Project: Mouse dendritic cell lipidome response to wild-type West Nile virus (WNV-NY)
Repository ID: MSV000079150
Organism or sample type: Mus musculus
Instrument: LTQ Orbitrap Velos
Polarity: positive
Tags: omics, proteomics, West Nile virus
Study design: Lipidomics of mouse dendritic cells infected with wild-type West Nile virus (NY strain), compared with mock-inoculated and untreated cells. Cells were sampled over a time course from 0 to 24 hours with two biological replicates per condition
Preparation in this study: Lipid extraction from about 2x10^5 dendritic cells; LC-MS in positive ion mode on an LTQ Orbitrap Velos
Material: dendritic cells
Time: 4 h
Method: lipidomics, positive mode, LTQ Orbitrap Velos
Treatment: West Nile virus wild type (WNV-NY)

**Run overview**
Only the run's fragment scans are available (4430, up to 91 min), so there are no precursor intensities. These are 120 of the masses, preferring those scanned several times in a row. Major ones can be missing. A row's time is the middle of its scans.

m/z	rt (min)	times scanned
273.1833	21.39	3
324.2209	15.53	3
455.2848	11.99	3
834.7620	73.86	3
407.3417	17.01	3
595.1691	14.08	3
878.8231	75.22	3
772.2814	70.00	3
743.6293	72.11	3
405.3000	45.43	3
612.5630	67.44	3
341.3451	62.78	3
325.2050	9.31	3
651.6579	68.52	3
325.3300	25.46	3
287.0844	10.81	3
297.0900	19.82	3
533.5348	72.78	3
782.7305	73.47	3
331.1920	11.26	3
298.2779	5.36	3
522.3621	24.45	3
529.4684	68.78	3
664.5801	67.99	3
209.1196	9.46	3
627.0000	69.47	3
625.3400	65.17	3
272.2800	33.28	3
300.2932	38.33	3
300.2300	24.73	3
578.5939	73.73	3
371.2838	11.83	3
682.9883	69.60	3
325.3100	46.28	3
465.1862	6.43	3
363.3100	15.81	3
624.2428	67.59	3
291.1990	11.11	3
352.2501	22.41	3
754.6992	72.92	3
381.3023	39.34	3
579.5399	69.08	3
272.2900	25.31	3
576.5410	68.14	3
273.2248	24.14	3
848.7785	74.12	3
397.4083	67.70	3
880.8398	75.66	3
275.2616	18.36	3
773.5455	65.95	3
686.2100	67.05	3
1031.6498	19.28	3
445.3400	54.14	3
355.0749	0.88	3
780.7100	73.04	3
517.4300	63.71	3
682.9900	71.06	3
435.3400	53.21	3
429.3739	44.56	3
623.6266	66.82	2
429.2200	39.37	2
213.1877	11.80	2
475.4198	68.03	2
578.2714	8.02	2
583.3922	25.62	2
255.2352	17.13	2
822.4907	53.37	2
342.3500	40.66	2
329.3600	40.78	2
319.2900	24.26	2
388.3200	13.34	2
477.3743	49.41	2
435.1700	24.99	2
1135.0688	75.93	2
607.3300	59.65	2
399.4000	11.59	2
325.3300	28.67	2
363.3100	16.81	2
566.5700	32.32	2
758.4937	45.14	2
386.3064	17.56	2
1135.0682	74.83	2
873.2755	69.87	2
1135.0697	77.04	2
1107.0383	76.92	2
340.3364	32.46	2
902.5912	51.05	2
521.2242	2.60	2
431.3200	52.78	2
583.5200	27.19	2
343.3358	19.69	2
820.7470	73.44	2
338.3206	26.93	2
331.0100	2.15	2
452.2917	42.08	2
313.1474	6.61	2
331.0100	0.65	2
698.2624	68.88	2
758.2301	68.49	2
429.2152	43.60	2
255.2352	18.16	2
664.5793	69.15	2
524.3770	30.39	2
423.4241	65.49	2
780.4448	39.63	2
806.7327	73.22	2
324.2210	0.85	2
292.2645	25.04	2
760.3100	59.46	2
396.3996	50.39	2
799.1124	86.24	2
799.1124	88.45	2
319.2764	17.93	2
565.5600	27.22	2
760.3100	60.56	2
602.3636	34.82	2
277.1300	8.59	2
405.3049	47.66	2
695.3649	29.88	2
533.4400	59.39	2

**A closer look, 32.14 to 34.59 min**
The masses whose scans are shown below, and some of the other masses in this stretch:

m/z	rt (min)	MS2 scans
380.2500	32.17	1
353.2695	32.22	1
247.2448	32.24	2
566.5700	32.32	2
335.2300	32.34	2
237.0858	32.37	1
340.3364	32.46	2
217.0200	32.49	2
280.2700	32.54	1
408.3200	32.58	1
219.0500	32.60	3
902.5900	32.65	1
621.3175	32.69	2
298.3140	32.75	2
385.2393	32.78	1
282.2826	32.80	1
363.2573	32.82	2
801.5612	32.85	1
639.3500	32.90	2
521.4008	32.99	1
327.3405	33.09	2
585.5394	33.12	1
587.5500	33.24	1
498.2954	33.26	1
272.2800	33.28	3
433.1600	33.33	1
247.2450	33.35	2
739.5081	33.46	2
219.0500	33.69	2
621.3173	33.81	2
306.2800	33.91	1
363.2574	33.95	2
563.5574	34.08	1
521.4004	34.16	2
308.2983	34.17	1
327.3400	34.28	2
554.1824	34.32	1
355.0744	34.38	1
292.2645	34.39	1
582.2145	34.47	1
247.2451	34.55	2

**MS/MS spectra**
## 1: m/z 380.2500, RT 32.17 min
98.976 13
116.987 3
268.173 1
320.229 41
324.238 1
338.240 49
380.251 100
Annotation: Mass differences fit C2H2O to 338.240, C2H4O2 to 320.229. Ranked ion formulas (unconfirmed): C18H38NO5S+ 0.50. Assuming C18H38NO5S+: fragment formulas: 338.240 C16H36NO4S+, 320.229 C16H34NO3S+, 98.976 H3O4S+. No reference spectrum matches.

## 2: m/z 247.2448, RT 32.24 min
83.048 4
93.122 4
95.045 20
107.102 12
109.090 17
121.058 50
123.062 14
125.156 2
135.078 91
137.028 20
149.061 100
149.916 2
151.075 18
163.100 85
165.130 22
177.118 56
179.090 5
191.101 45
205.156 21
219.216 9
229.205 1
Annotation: Composition C18H31+; not identified further. A better scan would help confirm this. Some main peaks are unassigned, so the spectrum may be mixed.

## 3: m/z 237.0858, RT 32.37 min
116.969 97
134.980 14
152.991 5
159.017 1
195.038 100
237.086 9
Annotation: Likely calcium adduct ion: CaC8H21O3S+.

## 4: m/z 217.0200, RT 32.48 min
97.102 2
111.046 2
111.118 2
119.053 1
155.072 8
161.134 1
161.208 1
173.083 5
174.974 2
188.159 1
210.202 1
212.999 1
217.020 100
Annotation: No confident formula. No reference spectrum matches.

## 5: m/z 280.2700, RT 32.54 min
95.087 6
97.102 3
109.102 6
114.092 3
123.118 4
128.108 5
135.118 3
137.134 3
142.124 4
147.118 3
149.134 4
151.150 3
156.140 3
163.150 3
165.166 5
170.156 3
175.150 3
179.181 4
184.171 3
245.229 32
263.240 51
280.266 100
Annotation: No confident formula. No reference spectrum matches.

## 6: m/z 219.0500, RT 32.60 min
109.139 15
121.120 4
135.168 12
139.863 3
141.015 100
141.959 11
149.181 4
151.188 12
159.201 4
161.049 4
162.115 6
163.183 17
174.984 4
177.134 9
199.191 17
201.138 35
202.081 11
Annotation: Composition C12H11O2S+; not identified further. A better scan would help confirm this. Some main peaks are unassigned, so the spectrum may be mixed.

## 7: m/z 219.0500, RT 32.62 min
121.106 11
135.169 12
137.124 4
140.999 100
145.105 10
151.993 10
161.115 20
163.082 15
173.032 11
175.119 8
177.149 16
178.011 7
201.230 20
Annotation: Composition C12H11O2S+; not identified further. A better scan would help confirm this. Some main peaks are unassigned, so the spectrum may be mixed.

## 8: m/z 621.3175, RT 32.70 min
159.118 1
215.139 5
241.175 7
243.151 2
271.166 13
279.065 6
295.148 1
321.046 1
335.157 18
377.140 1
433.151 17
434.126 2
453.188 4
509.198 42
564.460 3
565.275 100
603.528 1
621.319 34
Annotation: Composition C33H51O7P2+; not identified further. A better scan would help confirm this. Some main peaks are unassigned, so the spectrum may be mixed.

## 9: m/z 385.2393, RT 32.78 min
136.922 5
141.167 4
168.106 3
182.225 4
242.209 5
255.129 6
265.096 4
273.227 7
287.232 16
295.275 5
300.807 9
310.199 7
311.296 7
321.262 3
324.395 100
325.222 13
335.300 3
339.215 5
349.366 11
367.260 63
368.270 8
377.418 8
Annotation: Tentative composition C22H34NaO4+. Another ion of the same compound would help confirm this.

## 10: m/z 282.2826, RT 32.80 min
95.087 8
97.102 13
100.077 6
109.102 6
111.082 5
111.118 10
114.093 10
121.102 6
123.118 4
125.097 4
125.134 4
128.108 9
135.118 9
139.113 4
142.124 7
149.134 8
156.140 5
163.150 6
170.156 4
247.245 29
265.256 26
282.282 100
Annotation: Tentatively the lipid FA 18:1 amide (C18H35NO, [M+H]+).
Peak assignments: 95.087: C7H11+; 97.102: C7H13+; 100.077: C5H10NO+; 109.102: C8H13+; 111.082: C7H11O+; 111.118: C8H15+; 114.093: C6H12NO+; 121.102: C9H13+; 123.118: C9H15+; 125.097: C8H13O+; 125.134: C9H17+; 128.108: C7H14NO+; 135.118: C10H15+; 139.113: C9H15O+; 142.124: C8H16NO+; 149.134: C11H17+; 156.140: C9H18NO+; 170.156: C10H20NO+; 247.245: C18H31+; 265.256: C18H33O+; 282.282: C18H36NO+ precursor

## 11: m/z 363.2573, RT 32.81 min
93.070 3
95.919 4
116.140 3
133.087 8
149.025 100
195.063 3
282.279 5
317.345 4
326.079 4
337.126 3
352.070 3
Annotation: Tentatively Diheptyl phthalate, CCCCCCCOC(=O)c1ccccc1C(=O)OCCCCCCC or a related isomer (C22H34O4, [M+H]+).
Peak assignments: 149.025: C8H5O3+
Structure candidates for C22H34O4 [M+H]+, most likely first: Diheptyl phthalate, CCCCCCCOC(=O)c1ccccc1C(=O)OCCCCCCC 0.18; Diisoheptyl phthalate, CC(C)CCCCOC(=O)c1ccccc1C(=O)OCCCCC(C)C 0.04; not listed 0.78

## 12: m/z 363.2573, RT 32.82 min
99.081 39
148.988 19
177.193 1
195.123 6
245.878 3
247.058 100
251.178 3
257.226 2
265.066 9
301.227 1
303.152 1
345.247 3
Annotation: Tentative composition C22H35O4+. A better scan would help confirm this. Some main peaks are unassigned, so the spectrum may be mixed.

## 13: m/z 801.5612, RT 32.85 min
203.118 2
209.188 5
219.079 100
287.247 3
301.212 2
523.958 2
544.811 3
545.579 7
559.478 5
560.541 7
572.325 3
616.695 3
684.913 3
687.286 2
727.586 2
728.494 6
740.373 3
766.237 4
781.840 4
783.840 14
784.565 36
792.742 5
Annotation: Likely formula C48H69N3O6 ([M+NH4]+, ion C48H73N4O6+). Another ion of the same compound would help confirm this.
Peak assignments: 219.079: C11H11N2O3+; 728.494: C46H66NO6+

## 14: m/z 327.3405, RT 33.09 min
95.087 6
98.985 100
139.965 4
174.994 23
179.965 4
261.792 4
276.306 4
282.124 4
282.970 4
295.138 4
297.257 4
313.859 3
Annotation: Tentative composition C20H43N2O+. A better scan would help confirm this.

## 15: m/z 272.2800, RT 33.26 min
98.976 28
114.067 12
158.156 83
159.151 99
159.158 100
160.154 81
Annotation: No confident formula. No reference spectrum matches.

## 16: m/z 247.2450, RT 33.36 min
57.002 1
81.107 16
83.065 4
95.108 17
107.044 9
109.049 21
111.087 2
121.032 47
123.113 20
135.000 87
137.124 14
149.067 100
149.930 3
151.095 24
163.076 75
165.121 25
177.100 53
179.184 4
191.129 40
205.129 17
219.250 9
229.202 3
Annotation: Composition C18H31+; not identified further. A better scan would help confirm this. Some main peaks are unassigned, so the spectrum may be mixed.

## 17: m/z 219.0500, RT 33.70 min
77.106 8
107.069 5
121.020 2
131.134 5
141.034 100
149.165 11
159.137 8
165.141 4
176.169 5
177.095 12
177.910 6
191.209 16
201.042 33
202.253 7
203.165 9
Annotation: [M+H]+ of C12H10O2S, probably Diphenylsulfone, O=S(=O)(c1ccccc1)c1ccccc1. Likely class: Benzene and substituted derivatives. A better scan would help confirm this.
Structure candidates for C12H10O2S [M+H]+, most likely first: Diphenylsulfone, O=S(=O)(c1ccccc1)c1ccccc1 0.84; not listed 0.16

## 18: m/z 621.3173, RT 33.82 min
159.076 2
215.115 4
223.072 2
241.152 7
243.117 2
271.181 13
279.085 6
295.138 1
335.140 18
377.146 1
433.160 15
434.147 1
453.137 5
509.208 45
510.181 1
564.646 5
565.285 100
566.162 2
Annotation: Composition C33H51O7P2+; not identified further. A better scan would help confirm this.

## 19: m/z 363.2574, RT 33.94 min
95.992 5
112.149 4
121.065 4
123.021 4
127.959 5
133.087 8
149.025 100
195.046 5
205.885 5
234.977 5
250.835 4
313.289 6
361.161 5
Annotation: Ranked ion formulas (unconfirmed): C22H35O4+ 0.48. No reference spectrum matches.

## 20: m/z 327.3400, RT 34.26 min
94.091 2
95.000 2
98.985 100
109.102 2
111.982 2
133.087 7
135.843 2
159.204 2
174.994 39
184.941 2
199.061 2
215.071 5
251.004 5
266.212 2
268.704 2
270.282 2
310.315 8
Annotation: Composition C20H43N2O+; not identified further. A better scan would help confirm this.

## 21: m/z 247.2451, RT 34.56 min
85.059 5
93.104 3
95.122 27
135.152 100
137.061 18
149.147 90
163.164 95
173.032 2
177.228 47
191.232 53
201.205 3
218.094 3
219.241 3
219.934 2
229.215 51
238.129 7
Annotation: Composition C18H31+; not identified further. A better scan would help confirm this. Some main peaks are unassigned, so the spectrum may be mixed.

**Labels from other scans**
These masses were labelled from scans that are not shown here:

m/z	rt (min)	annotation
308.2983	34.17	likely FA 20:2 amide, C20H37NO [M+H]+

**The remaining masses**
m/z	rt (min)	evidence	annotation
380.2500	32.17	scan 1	unknown
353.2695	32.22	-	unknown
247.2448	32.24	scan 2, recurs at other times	probably C18H31+ (the spectrum may be mixed) (perhaps background, or a peak's tail)
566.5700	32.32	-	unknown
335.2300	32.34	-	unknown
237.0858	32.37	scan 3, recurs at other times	probably a calcium adduct ion (perhaps background, or a peak's tail)
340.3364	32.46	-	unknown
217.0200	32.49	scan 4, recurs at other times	unknown (perhaps background, or a peak's tail)
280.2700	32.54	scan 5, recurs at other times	unknown (perhaps background, or a peak's tail)
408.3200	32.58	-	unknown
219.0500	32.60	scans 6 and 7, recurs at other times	probably C12H11O2S+ (the spectrum may be mixed) (perhaps background, or a peak's tail)
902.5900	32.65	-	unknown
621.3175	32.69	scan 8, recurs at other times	probably C33H51O7P2+ (the spectrum may be mixed) (perhaps background, or a peak's tail)
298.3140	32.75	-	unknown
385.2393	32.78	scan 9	tentatively C22H34NaO4+
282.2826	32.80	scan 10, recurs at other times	tentatively FA 18:1 amide, C18H35NO [M+H]+, usually a lab contaminant (perhaps background, or a peak's tail)
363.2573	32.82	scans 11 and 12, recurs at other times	tentatively Diheptyl phthalate or an isomer, C22H34O4 [M+H]+, usually a lab contaminant (perhaps background, or a peak's tail)
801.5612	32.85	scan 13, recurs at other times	probably C48H69N3O6 [M+NH4]+ (perhaps background, or a peak's tail)
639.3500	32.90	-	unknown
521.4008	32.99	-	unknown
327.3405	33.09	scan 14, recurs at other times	tentatively C20H43N2O+ (perhaps background, or a peak's tail)
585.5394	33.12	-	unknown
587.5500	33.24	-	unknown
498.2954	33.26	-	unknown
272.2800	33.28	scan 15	unknown
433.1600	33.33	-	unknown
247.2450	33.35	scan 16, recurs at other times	probably C18H31+ (the spectrum may be mixed) (perhaps background, or a peak's tail)
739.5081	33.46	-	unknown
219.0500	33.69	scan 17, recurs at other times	likely Diphenylsulfone, C12H10O2S [M+H]+, usually a lab contaminant (perhaps background, or a peak's tail)
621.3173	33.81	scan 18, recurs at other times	probably C33H51O7P2+ (perhaps background, or a peak's tail)
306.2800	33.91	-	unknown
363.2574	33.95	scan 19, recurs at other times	unknown (perhaps background, or a peak's tail)
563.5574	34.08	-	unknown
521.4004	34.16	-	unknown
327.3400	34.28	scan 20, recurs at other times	probably C20H43N2O+ (perhaps background, or a peak's tail)
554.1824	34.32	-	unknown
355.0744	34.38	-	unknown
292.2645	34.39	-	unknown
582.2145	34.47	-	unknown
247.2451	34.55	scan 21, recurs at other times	probably C18H31+ (the spectrum may be mixed) (perhaps background, or a peak's tail)